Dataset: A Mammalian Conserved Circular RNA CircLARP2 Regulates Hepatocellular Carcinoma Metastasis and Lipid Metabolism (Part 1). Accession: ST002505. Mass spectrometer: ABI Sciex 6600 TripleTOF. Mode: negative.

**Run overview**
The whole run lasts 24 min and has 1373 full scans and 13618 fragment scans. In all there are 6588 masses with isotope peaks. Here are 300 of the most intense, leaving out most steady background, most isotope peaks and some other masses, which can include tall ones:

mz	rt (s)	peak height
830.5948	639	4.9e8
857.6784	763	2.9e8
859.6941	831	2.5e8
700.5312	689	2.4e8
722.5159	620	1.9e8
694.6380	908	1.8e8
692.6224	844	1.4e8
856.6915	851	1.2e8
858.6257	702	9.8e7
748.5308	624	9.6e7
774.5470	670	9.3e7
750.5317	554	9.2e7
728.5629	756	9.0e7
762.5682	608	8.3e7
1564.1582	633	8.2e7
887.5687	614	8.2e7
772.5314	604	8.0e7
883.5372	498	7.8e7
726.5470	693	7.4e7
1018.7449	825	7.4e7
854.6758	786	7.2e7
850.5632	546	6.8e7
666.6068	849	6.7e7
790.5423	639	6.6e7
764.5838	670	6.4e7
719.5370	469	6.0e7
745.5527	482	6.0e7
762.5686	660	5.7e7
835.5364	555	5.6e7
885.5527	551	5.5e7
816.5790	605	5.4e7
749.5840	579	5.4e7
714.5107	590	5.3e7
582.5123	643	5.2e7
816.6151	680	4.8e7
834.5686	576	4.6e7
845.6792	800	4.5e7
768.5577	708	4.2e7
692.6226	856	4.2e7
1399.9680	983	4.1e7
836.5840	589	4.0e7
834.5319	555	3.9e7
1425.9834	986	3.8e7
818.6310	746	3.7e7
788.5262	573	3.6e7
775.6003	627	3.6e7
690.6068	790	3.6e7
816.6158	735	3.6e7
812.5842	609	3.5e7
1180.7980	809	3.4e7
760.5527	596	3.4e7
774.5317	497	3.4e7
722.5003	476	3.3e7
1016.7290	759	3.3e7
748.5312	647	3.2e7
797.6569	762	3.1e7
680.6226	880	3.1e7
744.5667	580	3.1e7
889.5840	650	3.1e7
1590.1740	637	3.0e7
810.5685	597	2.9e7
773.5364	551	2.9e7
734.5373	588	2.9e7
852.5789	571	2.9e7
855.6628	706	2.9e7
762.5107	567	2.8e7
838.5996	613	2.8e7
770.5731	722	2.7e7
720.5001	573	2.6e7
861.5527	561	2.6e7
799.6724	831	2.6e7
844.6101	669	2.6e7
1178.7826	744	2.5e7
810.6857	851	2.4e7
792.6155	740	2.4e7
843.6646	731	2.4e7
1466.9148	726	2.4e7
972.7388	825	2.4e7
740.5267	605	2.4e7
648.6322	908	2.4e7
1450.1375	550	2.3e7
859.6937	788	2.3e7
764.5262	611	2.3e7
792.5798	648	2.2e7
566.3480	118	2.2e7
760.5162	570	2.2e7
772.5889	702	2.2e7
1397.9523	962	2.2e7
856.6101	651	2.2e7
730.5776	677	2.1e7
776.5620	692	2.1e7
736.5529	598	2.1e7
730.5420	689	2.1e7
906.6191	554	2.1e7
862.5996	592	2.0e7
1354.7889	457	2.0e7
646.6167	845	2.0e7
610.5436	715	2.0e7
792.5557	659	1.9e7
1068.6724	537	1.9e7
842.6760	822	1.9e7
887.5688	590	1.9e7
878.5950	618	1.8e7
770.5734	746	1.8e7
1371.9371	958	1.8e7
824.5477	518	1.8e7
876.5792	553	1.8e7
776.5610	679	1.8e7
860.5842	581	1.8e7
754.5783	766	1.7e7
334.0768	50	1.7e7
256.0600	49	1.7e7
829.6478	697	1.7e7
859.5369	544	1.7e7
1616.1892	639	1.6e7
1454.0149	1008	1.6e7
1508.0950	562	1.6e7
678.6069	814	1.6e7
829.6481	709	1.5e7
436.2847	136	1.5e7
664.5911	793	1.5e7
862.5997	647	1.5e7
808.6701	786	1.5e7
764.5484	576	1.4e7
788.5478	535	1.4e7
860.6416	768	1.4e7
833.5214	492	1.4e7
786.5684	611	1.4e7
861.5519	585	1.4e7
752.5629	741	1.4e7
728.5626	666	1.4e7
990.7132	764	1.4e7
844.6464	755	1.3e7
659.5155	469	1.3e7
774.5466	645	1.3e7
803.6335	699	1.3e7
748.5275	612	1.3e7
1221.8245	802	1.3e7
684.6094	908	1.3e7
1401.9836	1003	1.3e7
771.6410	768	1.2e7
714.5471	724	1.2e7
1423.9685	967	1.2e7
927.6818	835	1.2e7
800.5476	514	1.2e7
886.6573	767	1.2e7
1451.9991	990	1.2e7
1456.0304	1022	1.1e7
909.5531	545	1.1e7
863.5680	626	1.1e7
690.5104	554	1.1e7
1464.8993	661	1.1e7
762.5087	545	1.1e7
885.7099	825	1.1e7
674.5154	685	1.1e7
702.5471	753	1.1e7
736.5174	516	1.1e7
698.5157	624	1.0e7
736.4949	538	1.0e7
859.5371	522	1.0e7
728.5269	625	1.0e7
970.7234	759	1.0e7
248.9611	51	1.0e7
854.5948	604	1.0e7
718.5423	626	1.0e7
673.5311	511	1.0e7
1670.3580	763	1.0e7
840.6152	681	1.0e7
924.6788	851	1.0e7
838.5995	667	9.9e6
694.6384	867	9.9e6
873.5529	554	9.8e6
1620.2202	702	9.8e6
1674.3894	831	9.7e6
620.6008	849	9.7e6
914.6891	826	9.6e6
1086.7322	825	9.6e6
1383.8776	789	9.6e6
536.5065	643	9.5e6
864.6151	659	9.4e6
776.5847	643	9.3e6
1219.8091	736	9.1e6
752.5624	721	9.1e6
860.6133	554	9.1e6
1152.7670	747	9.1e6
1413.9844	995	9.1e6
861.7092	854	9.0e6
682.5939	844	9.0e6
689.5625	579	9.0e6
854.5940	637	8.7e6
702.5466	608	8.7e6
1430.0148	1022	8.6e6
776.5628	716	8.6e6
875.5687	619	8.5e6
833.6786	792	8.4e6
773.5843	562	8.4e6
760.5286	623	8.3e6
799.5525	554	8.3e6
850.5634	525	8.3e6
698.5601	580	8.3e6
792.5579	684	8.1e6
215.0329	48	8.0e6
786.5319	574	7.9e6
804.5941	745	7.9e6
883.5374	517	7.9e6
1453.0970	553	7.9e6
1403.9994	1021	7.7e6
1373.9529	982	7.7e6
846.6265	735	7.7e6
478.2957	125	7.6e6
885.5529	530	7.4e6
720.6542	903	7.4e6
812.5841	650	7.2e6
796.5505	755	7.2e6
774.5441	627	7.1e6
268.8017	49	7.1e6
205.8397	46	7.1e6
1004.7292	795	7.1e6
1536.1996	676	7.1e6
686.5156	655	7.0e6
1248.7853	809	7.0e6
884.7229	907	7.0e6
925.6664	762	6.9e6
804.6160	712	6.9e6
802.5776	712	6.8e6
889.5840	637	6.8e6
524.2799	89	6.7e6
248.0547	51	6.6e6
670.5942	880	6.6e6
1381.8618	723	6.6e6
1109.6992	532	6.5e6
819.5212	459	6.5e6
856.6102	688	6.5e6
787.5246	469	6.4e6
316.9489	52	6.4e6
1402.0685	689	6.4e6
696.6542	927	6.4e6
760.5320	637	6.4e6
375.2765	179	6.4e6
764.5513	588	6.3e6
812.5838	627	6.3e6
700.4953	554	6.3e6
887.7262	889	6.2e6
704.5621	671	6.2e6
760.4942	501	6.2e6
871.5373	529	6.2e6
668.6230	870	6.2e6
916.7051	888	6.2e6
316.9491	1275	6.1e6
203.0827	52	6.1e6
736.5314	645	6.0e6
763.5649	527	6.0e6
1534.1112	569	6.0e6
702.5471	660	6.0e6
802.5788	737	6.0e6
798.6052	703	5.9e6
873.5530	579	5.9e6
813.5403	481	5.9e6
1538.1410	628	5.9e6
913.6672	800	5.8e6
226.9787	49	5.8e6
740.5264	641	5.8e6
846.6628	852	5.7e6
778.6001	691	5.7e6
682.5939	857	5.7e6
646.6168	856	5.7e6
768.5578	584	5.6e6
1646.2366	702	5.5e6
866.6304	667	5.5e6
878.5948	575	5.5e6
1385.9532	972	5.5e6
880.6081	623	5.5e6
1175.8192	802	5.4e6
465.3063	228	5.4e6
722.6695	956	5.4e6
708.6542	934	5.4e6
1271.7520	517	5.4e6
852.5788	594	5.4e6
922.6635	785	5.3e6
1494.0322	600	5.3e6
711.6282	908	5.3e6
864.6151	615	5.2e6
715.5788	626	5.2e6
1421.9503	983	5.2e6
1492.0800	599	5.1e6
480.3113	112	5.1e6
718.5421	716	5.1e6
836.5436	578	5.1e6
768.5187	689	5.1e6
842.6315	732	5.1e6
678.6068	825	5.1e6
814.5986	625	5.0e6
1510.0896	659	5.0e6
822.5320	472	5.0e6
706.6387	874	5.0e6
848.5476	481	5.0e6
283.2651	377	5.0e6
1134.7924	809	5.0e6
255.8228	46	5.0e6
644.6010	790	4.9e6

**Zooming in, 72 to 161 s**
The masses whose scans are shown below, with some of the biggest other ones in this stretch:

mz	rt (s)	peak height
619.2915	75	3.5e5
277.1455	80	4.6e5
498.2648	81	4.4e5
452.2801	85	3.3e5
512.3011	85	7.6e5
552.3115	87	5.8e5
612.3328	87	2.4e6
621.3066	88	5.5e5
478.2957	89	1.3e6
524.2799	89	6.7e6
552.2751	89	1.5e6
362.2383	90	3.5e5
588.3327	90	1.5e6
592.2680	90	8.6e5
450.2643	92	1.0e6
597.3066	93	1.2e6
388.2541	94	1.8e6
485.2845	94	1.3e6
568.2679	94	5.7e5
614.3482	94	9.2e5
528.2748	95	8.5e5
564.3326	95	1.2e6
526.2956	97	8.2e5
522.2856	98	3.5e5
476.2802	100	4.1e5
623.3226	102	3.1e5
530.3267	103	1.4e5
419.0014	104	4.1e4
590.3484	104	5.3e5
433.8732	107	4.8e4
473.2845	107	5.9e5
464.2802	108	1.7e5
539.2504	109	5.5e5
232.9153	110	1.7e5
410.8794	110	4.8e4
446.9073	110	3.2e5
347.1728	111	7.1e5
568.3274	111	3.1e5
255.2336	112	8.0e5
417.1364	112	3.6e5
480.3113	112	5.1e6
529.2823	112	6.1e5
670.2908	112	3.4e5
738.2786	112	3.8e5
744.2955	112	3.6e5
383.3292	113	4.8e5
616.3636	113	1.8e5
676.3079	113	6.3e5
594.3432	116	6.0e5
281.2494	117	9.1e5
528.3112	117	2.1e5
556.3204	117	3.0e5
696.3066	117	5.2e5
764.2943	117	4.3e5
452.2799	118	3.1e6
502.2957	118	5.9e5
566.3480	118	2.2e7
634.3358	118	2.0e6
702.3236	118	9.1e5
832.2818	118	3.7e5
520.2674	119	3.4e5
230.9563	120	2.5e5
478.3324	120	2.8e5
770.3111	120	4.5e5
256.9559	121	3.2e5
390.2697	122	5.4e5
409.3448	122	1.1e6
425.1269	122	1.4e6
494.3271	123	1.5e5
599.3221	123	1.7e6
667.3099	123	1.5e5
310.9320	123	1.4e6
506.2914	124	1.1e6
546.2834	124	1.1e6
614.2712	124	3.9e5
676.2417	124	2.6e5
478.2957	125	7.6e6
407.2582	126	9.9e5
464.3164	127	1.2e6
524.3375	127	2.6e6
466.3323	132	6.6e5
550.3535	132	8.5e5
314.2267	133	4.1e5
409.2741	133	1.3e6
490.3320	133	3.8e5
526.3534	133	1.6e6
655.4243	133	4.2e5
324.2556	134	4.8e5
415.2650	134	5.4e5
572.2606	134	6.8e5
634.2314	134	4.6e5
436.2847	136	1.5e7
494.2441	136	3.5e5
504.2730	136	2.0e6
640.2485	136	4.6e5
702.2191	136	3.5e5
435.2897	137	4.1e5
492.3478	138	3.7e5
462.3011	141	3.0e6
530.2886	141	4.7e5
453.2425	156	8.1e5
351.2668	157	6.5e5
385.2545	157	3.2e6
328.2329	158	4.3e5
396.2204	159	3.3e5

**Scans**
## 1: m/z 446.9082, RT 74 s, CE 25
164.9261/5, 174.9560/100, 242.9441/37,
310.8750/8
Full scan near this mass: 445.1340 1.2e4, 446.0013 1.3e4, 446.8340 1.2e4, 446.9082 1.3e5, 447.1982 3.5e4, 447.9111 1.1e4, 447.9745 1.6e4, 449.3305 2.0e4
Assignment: Reads as inorganic or metal-containing ion. (p = 0.80)

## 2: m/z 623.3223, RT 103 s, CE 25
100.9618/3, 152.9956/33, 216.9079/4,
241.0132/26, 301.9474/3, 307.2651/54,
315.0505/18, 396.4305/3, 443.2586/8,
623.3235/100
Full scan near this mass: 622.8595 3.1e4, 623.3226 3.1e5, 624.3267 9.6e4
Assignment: LPI 20:2, C29H53O12P, [M-H]-; lysophosphatidylinositol by its class-specific fragments. Double-bond position and branching are not determined.
Peaks: 152.9956 C3H6O5P-; 241.0132 C6H10O8P-; 307.2651 C20H35O2-; 315.0505 C9H16O10P-; 443.2586 C23H40O6P- loss of C6H12O6; 623.3235 C29H52O12P- precursor

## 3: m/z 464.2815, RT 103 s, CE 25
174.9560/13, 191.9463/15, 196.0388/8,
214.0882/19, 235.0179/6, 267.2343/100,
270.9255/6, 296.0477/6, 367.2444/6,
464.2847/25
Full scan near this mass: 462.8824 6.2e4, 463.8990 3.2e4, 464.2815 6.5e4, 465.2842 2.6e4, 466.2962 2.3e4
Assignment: Fragments are those of a lysophosphatidylethanolamine. Mass fits LPE 17:1, C22H44NO7P, as [M-H]-.
Peaks: 196.0388 C5H11NO5P-; 214.0882 C13H12NO2-; 267.2343 C17H31O2- loss of C5H12NO5P; 464.2847 C22H43NO7P- precursor

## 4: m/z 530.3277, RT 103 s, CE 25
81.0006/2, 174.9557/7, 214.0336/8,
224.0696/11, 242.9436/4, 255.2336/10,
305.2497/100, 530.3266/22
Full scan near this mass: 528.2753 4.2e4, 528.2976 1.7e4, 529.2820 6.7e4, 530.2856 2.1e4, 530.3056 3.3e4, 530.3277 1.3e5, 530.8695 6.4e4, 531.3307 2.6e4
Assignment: Ion C27H49NO7P-, likely [M-H]- of C27H50NO7P; structure open. (p = 0.94).
Peaks: 224.0696 C7H15NO5P-; 255.2336 C16H31O2-; 305.2497 C20H33O2-; 530.3266 C27H49NO7P- precursor
Possible structures for C27H50NO7P [M-H]- (probability): CCCCCCCCC=CCC=CCC=CCCCC(=O)OCC(O)COP(=O)(O)OCCN(C)C (in silico): 12%; not listed: 88%

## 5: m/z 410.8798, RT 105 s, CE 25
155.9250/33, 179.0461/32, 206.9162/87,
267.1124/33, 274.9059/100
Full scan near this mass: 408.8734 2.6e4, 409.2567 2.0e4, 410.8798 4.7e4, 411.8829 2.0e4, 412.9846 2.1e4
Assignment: Reads as inorganic or metal-containing ion. (p = 0.65)

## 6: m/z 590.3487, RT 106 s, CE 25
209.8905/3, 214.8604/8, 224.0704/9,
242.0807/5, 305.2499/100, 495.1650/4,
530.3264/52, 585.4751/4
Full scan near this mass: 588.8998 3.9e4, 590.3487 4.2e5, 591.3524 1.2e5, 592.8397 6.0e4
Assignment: [M+HCOO]- of LPC 20:3, C28H52NO7P (rule-based lipid annotation). The chain is known only by its carbons and double bonds.
Peaks: 224.0704 C7H15NO5P-; 242.0807 C7H17NO6P-; 305.2499 C20H33O2-; 530.3264 C27H49NO7P- loss of C2H4O2

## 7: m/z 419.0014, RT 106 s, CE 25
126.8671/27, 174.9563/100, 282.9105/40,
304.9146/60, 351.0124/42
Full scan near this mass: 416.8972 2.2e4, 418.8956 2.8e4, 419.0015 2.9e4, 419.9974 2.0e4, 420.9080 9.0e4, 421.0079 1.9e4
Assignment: Reads as inorganic or metal-containing ion. (p = 0.65)

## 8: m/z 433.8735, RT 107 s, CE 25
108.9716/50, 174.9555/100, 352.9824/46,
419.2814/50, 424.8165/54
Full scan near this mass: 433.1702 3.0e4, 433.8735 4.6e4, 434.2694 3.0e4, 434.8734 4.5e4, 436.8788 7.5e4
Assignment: Reads as inorganic or metal-containing ion. (p = 0.65)

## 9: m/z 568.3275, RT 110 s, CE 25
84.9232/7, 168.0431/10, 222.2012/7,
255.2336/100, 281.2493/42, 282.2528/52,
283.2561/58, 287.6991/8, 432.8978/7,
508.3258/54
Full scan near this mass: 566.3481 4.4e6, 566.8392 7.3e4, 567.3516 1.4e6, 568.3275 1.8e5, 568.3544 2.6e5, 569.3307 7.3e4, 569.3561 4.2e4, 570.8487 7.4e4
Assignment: Best ion formula, uncertain: C26H51NO10P-. This ion alone may not settle the call. (p = 0.59) The spectrum may be mixed.
Peaks: 168.0431 C4H11NO4P-; 255.2336 C16H31O2-; 281.2493 C18H33O2-

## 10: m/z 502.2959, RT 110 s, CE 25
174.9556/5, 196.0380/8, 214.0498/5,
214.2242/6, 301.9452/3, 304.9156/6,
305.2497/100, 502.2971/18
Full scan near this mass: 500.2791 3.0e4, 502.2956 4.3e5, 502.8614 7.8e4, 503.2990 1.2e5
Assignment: Fragments are those of a lysophosphatidylethanolamine. Mass fits LPE 20:3, C25H46NO7P, as [M-H]-.
Peaks: 196.0380 C5H11NO5P-; 214.0498 C5H13NO6P-; 305.2497 C20H33O2- loss of C5H12NO5P; 502.2971 C25H45NO7P- precursor

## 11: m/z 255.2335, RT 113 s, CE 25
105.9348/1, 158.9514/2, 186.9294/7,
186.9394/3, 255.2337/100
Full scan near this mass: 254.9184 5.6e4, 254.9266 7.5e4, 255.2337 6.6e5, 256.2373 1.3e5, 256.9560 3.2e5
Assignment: Reads as inorganic or metal-containing ion. A better scan would help confirm this. (p = 0.78)

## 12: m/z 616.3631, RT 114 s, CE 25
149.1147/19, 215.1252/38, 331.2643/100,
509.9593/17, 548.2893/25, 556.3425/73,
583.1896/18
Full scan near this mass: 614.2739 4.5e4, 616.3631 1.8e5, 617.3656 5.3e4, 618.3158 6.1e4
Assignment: Fragments are those of a lysophosphatidylcholine. Mass fits LPC 22:4, C30H54NO7P, as [M+HCOO]-.
Peaks: 331.2643 C22H35O2-; 556.3425 C29H51NO7P- loss of C2H4O2

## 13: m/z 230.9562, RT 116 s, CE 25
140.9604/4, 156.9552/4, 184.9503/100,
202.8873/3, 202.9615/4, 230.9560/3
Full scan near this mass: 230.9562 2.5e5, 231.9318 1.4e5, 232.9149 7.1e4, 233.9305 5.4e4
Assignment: Reads as inorganic or metal-containing ion. (p = 0.80)

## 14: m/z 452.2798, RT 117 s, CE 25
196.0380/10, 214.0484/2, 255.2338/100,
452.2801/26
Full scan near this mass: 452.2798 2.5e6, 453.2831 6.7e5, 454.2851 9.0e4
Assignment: Level 3: LPE 16:0 | C21H44NO7P | [M-H]-.
Peaks: 196.0380 C5H11NO5P-; 255.2338 C16H31O2- loss of C5H12NO5P; 452.2801 C21H43NO7P- precursor

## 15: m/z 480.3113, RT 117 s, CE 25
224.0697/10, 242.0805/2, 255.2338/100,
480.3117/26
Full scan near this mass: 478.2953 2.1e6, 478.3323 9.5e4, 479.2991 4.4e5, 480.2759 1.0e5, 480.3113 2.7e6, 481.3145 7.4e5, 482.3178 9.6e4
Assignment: Ion formula C23H47NO7P-; adduct and structure open. (p = 1.00). Class: Glycerophospholipids.
Peaks: 224.0697 C7H15NO5P-; 255.2338 C16H31O2-; 480.3117 C23H47NO7P- precursor

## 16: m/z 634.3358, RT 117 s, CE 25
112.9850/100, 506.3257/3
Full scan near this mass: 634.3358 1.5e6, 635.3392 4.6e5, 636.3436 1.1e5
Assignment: Ion formula C28H54NNaO11P-; adduct and structure open. This ion alone may not settle the call.

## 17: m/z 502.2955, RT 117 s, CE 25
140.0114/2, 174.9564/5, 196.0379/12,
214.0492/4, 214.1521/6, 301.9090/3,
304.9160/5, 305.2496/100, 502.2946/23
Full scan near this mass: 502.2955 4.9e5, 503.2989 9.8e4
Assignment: LPE 20:3, C25H46NO7P, [M-H]-; lysophosphatidylethanolamine by its class-specific fragments.
Peaks: 196.0379 C5H11NO5P-; 214.0492 C5H13NO6P-; 305.2496 C20H33O2- loss of C5H12NO5P; 502.2946 C25H45NO7P- precursor

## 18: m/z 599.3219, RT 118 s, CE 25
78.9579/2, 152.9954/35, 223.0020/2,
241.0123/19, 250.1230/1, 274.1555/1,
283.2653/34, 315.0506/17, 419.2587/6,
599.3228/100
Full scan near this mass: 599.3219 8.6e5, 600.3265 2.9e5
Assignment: lysophosphatidylinositol; LPI 18:0; C27H53O12P; [M-H]-. Branching and the place of the chain on the backbone are not determined.
Peaks: 152.9954 C3H6O5P-; 223.0020 C6H8O7P-; 241.0123 C6H10O8P-; 283.2653 C18H35O2-; 419.2587 C21H40O6P- loss of C6H12O6; 599.3228 C27H52O12P- precursor

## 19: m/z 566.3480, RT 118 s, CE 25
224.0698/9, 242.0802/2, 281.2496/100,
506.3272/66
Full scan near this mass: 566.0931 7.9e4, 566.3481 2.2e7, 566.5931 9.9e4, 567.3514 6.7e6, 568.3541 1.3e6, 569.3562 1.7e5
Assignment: Ion C27H53NO9P-, likely [M+HCOO]- of C26H52NO7P; structure open. (p = 0.99).
Peaks: 224.0698 C7H15NO5P-; 281.2496 C18H33O2-; 506.3272 C25H49NO7P- loss of C2H4O2

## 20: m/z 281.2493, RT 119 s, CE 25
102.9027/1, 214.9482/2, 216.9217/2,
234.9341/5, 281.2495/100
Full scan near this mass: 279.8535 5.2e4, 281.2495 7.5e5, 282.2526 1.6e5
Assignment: Best ion formula, uncertain: C18H33O2-. Possibly formed in the source.

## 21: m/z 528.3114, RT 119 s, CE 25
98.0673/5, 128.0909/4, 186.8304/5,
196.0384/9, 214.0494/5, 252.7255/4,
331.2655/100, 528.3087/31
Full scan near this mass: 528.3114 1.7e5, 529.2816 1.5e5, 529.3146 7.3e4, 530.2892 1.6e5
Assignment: LPE 22:4, C27H48NO7P, [M-H]-; lysophosphatidylethanolamine by its class-specific fragments.
Peaks: 196.0384 C5H11NO5P-; 214.0494 C5H13NO6P-; 331.2655 C22H35O2- loss of C5H12NO5P; 528.3087 C27H47NO7P- precursor

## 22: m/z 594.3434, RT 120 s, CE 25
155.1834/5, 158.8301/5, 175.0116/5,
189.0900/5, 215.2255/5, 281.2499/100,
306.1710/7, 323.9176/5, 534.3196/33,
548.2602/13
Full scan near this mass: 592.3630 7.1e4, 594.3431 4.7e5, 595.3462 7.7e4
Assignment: Ion C28H53NO10P-, likely [M+HCOO]- of C27H52NO8P; structure open. (p = 0.76).
Peaks: 281.2499 C18H33O2-
Possible structures for C27H53NO8P [M+HCOO]- (probability): CCCCCCCCC=CCCCCCCCC(=O)OCC(COP(=O)(O)OCC[N+](C)(C)C)OC=O: 12%; CCCCCCCCC=CCCCCCCCC(=O)OC(COC=O)COP(=O)(O)OCC[N+](C)(C)C: 9%; not listed: 79%

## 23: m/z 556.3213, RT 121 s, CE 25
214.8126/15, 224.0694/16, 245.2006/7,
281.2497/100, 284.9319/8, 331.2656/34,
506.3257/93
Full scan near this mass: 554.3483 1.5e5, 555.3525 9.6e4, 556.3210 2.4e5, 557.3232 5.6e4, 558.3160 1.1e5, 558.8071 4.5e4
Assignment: Elutes with scan 19, and together they fit one molecule, C26H52NO7P, as [M+HCOO]- there and [M+Cl]- here. A weak lead: LPC 18:1, C26H52NO7P, [M+Cl]-. (p = 0.58).
Peaks: 281.2497 C18H33O2-

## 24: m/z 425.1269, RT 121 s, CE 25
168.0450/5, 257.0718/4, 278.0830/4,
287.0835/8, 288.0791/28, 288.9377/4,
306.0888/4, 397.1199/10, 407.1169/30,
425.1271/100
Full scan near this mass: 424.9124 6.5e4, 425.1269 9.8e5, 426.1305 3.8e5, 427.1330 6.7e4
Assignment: C24H18N4O4, [M-H]-: C.I. Pigment Red 22 or an isomer (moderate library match). Cc1ccc([N+](=O)[O-])cc1N=Nc1c(O)c(C(=O)Nc2ccccc2)cc2ccccc12.
Peaks: 257.0718 C17H9N2O- loss of C7H8N2O3; 278.0830 C17H12NO3- loss of C7H5N3O; 287.0835 C18H11N2O2- loss of C6H6N2O2; 288.0791 C17H10N3O2- loss of C7H7NO2; 306.0888 C17H12N3O3- loss of C7H5NO; 407.1169 C24H15N4O3- loss of H2O; 425.1271 C24H17N4O4- precursor

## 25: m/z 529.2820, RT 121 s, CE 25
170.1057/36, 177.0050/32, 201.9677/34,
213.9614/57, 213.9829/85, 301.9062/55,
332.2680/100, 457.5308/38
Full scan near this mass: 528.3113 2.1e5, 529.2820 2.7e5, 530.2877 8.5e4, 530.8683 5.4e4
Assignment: Best ion formula, uncertain: C30H41O8-. A better scan would help confirm this. Some main peaks are unassigned, so the spectrum may be mixed.

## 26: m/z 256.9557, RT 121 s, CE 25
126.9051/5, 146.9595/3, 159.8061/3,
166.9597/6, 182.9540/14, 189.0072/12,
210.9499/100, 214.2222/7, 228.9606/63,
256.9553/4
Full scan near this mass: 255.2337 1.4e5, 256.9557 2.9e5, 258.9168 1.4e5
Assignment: Reads as inorganic or metal-containing ion. (p = 0.80)

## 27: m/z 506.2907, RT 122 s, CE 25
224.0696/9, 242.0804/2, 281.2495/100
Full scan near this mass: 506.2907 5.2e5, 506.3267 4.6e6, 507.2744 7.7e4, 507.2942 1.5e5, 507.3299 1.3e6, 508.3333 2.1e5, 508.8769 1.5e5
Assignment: Best ion formula, uncertain: C24H45NO8P-. (p = 0.74) The spectrum may be mixed.
Peaks: 224.0696 C7H15NO5P-; 281.2495 C18H33O2-

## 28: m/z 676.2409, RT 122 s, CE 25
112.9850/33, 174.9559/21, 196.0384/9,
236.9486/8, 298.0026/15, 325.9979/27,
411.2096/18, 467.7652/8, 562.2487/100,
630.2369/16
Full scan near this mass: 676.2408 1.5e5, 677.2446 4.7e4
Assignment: Precursor ion composition C30H39FN7O6S2-; no structure assigned.
Peaks: 630.2369 C29H37FN7O4S2- loss of CH2O2

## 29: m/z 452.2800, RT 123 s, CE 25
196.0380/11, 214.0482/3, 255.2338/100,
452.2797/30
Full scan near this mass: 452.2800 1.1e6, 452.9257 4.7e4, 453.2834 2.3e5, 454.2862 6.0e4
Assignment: [M-H]- of LPE 16:0, C21H44NO7P (rule-based lipid annotation).
Peaks: 196.0380 C5H11NO5P-; 255.2338 C16H31O2- loss of C5H12NO5P; 452.2797 C21H43NO7P- precursor

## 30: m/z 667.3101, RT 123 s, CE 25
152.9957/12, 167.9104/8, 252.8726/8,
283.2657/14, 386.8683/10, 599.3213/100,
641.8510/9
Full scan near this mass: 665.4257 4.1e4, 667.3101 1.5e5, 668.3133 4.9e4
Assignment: Elutes with scan 18, and together they fit one molecule, C27H53O12P, as [M-H]- there and [M-H+HCOONa]- here. A weak lead: LPI 18:0, C27H53O12P, [M-H+HCOONa]-. This ion alone may not settle the call. (p = 0.63).
Peaks: 283.2657 C18H35O2-

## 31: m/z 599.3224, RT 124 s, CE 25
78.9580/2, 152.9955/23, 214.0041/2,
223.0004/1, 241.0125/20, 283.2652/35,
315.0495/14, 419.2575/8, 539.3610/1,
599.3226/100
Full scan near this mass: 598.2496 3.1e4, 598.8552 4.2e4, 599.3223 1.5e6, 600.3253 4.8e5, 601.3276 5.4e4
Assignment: Lipid: LPI 18:0 (C27H53O12P, [M-H]-).
Peaks: 152.9955 C3H6O5P-; 241.0125 C6H10O8P-; 283.2652 C18H35O2-; 315.0495 C9H16O10P-; 419.2575 C21H40O6P- loss of C6H12O6; 599.3226 C27H52O12P- precursor

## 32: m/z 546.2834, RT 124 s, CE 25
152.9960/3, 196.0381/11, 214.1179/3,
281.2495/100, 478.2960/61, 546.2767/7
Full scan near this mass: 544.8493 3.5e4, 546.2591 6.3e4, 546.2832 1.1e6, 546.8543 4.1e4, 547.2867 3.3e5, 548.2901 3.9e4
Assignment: Probably LPE 18:1, C23H46NO7P, as [M-H+HCOONa]-. This ion alone may not settle the call. (p = 0.87).
Peaks: 281.2495 C18H33O2-; 478.2960 C23H45NO7P- loss of CHNaO2; 546.2767 C24H46NNaO9P- precursor

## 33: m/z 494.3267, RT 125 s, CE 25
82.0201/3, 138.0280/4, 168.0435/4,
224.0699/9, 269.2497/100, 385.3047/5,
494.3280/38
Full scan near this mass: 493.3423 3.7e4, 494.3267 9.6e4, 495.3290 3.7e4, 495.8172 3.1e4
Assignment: Ion C24H49NO7P-, likely [M-H]- of C24H50NO7P; structure open. (p = 0.90).
Peaks: 224.0699 C7H15NO5P-; 269.2497 C17H33O2-; 494.3280 C24H49NO7P- precursor

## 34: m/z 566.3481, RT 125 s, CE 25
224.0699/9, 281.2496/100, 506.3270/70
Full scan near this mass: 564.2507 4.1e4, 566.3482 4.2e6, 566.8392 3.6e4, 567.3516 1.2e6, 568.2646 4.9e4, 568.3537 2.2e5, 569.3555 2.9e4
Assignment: Comes out with scan 23, and together they fit one molecule, C26H52NO7P, as [M+Cl]- there and [M+HCOO]- here. Lipid: LPC 18:1 (C26H52NO7P, [M+HCOO]-). The chain is known only by its carbons and double bonds.
Peaks: 224.0699 C7H15NO5P-; 281.2496 C18H33O2-; 506.3270 C25H49NO7P- loss of C2H4O2

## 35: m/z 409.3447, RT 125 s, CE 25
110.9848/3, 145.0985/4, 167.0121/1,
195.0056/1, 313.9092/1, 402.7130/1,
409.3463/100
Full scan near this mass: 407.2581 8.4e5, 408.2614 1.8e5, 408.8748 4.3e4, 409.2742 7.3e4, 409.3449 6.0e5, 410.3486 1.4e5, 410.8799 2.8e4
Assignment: Best ion formula, uncertain: C24H45N2O3-. A better scan would help confirm this.

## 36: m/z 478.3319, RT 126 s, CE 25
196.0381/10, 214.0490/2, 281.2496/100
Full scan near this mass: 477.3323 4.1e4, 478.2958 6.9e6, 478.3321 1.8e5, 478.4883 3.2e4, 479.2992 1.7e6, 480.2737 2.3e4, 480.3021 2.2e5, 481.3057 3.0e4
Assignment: Probably LPE O-19:1, C24H50NO6P, as [M-H]-. (p = 0.84) The spectrum may be mixed.
Peaks: 196.0381 C5H11NO5P-; 281.2496 C18H33O2- loss of C6H16NO4P

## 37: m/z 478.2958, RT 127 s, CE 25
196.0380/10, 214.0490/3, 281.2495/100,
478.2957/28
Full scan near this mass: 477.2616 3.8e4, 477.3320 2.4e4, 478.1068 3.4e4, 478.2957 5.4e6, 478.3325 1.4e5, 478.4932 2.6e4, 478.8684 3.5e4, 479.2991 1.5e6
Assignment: Elutes with scan 32, and together they fit one molecule, C23H46NO7P, as [M-H+HCOONa]- there and [M-H]- here. LPE 18:1, C23H46NO7P, [M-H]-; lysophosphatidylethanolamine by its class-specific fragments. Double-bond position and branching are not determined.
Peaks: 196.0380 C5H11NO5P-; 281.2495 C18H33O2- loss of C5H12NO5P; 478.2957 C23H45NO7P- precursor

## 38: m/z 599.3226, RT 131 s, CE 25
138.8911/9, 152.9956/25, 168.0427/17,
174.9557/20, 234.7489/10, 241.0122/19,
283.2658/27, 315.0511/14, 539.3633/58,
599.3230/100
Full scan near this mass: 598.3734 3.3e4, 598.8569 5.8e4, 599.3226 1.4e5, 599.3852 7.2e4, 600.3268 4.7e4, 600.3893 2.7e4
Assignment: Lipid: LPI 18:0 (C27H53O12P, [M-H]-). Branching and the place of the chain on the backbone are not determined.
Peaks: 152.9956 C3H6O5P-; 168.0427 C8H8O4-•; 241.0122 C6H10O8P-; 283.2658 C18H35O2-; 599.3230 C27H52O12P- precursor

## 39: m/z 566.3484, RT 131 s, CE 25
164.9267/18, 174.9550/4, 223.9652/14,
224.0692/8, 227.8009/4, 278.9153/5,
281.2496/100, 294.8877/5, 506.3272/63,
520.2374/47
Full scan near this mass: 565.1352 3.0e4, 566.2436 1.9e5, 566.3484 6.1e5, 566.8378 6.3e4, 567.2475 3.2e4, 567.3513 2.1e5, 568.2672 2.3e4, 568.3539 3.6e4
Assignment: Comes out with scan 23, and together they fit one molecule, C26H52NO7P, as [M+Cl]- there and [M+HCOO]- here. LPC 18:1, C26H52NO7P, [M+HCOO]-; lysophosphatidylcholine by its class-specific fragments.
Peaks: 224.0692 C7H15NO5P-; 281.2496 C18H33O2-; 506.3272 C25H49NO7P- loss of C2H4O2

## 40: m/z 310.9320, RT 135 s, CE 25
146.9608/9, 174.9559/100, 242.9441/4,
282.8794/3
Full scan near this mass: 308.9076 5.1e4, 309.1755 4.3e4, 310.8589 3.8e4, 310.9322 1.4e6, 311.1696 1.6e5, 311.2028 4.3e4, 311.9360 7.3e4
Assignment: Reads as inorganic or metal-containing ion. (p = 0.80)

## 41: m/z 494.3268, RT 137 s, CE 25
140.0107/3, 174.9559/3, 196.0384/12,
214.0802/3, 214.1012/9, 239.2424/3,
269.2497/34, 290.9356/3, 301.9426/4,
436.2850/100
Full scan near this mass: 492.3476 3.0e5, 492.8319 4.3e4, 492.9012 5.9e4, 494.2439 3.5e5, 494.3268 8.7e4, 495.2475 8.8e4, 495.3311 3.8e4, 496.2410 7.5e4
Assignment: Best ion formula, uncertain: C24H49NO7P-. (p = 0.89) Class: Glycerophospholipids. The spectrum may be mixed.
Peaks: 196.0384 C5H11NO5P-; 269.2497 C17H33O2-; 436.2850 C21H43NO6P- loss of C3H6O

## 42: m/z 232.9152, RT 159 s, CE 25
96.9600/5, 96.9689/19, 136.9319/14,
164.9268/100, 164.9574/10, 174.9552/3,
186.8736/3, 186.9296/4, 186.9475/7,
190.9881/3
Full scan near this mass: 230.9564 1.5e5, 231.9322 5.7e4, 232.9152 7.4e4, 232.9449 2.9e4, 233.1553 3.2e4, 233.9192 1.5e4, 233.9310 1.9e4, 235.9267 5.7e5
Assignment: Reads as inorganic or metal-containing ion. (p = 0.80)

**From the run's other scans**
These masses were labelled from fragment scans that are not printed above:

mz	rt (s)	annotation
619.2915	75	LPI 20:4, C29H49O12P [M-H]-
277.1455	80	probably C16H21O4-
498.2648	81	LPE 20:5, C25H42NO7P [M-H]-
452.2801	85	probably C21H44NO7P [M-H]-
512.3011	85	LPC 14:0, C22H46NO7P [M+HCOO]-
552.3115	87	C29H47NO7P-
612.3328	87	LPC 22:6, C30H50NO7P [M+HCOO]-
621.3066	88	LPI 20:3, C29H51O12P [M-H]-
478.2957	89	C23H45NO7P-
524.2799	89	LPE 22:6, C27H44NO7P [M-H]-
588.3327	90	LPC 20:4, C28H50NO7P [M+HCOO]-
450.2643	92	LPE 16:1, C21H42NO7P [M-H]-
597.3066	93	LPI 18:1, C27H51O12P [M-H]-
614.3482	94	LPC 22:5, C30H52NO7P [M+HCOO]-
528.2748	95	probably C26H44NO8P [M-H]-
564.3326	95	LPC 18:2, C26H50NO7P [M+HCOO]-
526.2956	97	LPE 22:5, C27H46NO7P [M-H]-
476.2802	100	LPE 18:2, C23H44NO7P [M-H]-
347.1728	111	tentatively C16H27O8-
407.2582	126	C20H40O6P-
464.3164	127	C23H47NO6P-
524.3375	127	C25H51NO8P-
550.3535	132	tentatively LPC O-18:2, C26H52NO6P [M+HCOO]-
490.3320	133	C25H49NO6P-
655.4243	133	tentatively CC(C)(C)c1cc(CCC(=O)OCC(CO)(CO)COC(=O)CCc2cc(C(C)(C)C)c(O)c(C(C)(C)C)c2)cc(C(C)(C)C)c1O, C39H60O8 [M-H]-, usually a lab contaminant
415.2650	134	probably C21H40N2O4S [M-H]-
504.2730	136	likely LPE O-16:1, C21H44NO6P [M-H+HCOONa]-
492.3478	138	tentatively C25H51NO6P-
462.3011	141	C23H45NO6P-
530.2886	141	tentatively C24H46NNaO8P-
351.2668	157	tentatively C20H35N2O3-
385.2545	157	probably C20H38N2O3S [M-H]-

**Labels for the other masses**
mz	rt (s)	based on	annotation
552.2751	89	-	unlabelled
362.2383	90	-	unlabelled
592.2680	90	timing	probably [M-H+HCOONa]- of the molecule that gives 524.2799 (LPE 22:6)
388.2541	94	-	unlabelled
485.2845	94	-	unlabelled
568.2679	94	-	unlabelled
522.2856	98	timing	probably [M+HCOO]- of the molecule that gives 476.2802 (LPE 18:2)
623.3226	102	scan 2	LPI 20:2, C29H53O12P [M-H]-
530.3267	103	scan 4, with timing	C27H49NO7P-, probably an in-source fragment of the molecule that gives 590.3484 (LPC 20:3)
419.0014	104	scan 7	probably an inorganic or metal-containing ion
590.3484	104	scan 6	LPC 20:3, C28H52NO7P [M+HCOO]-
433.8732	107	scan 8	probably an inorganic or metal-containing ion
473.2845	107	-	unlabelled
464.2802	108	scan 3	LPE 17:1, C22H44NO7P [M-H]-
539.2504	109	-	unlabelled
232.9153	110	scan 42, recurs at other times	probably an inorganic or metal-containing ion (perhaps background, or a peak's tail)
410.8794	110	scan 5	probably an inorganic or metal-containing ion
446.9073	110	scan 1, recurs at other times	probably an inorganic or metal-containing ion (perhaps background, or a peak's tail)
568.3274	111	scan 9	tentatively C26H51NO10P- (the spectrum may be mixed)
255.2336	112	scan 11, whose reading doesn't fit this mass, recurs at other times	unlabelled (perhaps background, or a peak's tail)
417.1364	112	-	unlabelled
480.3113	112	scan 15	C23H47NO7P-
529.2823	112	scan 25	tentatively C30H41O8- (the spectrum may be mixed)
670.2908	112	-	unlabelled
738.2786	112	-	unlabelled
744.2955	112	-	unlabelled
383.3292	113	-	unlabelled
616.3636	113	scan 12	LPC 22:4, C30H54NO7P [M+HCOO]-
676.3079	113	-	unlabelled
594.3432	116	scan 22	probably C27H52NO8P [M+HCOO]-
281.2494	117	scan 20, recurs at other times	tentatively C18H33O2- (perhaps background, or a peak's tail)
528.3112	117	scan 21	LPE 22:4, C27H48NO7P [M-H]-
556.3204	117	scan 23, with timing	probably [M+Cl]- of the molecule that gives 566.3480 (LPC 18:1)
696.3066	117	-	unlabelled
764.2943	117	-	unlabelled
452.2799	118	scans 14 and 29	LPE 16:0, C21H44NO7P [M-H]-
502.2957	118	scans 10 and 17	LPE 20:3, C25H46NO7P [M-H]-
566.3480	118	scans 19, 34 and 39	LPC 18:1, C26H52NO7P [M+HCOO]-
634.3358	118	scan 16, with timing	probably [M+HCOO+HCOONa]- of the molecule that gives 566.3480 (LPC 18:1)
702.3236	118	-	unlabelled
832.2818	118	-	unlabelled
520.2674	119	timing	probably [M-H+HCOONa]- of the molecule that gives 452.2799 (LPE 16:0)
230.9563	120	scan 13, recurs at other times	probably an inorganic or metal-containing ion (perhaps background, or a peak's tail)
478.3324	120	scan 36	likely LPE O-19:1, C24H50NO6P [M-H]- (the spectrum may be mixed)
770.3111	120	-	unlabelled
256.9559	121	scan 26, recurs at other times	probably an inorganic or metal-containing ion (perhaps background, or a peak's tail)
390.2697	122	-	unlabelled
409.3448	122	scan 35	tentatively C24H45N2O3-
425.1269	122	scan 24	tentatively C.I. Pigment Red 22 or an isomer, C24H18N4O4 [M-H]-
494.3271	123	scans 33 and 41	probably C24H50NO7P [M-H]-
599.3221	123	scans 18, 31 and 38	LPI 18:0, C27H53O12P [M-H]-
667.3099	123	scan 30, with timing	probably [M-H+HCOONa]- of the molecule that gives 599.3221 (LPI 18:0)
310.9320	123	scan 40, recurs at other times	probably an inorganic or metal-containing ion (perhaps background, or a peak's tail)
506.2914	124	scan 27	tentatively C24H45NO8P- (the spectrum may be mixed)
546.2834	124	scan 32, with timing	probably [M-H+HCOONa]- of the molecule that gives 478.2957 (LPE 18:1)
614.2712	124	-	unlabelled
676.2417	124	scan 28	C30H39FN7O6S2-
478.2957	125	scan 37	LPE 18:1, C23H46NO7P [M-H]-
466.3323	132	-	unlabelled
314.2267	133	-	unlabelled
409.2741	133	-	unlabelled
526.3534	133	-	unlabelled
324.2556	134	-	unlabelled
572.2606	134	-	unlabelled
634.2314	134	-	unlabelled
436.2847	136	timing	probably [M-H]- of the molecule that gives 504.2730 (likely LPE O-16:1)
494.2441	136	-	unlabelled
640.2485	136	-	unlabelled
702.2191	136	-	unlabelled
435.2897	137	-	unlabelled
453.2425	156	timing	probably [M-H+HCOONa]- of the molecule that gives 385.2545 (C20H38N2O3S)
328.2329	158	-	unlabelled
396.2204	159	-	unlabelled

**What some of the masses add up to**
- At 89 s, 2 masses probably come from one molecule, LPE 22:6 (C27H44NO7P): 524.2799 [M-H]- and 592.2680 [M-H+HCOONa]-.
- At 100 s, 2 masses probably come from one molecule, LPE 18:2 (C23H44NO7P): 476.2802 [M-H]- and 522.2856 [M+HCOO]-.
- At 104 s, 2 masses probably come from one molecule, LPC 20:3 (C28H52NO7P): 590.3484 [M+HCOO]- and 530.3267 fragment.
- At 118 s, 3 masses probably come from one molecule, LPC 18:1 (C26H52NO7P): 566.3480 [M+HCOO]-, 556.3204 [M+Cl]- and 634.3358 [M+HCOO+HCOONa]-.
- At 118 s, 2 masses probably come from one molecule, LPE 16:0 (C21H44NO7P): 452.2799 [M-H]- and 520.2674 [M-H+HCOONa]-.
- At 123 s, 2 masses probably come from one molecule, LPI 18:0 (C27H53O12P): 599.3221 [M-H]- and 667.3099 [M-H+HCOONa]-.
- At 125 s, 2 masses probably come from one molecule, LPE 18:1 (C23H46NO7P): 478.2957 [M-H]- and 546.2834 [M-H+HCOONa]-.
- At 136 s, 2 masses probably come from one molecule, likely LPE O-16:1 (C21H44NO6P): 504.2730 [M-H+HCOONa]- and 436.2847 [M-H]-.
- At 157 s, 2 masses probably come from one molecule, C20H38N2O3S: 385.2545 [M-H]- and 453.2425 [M-H+HCOONa]-.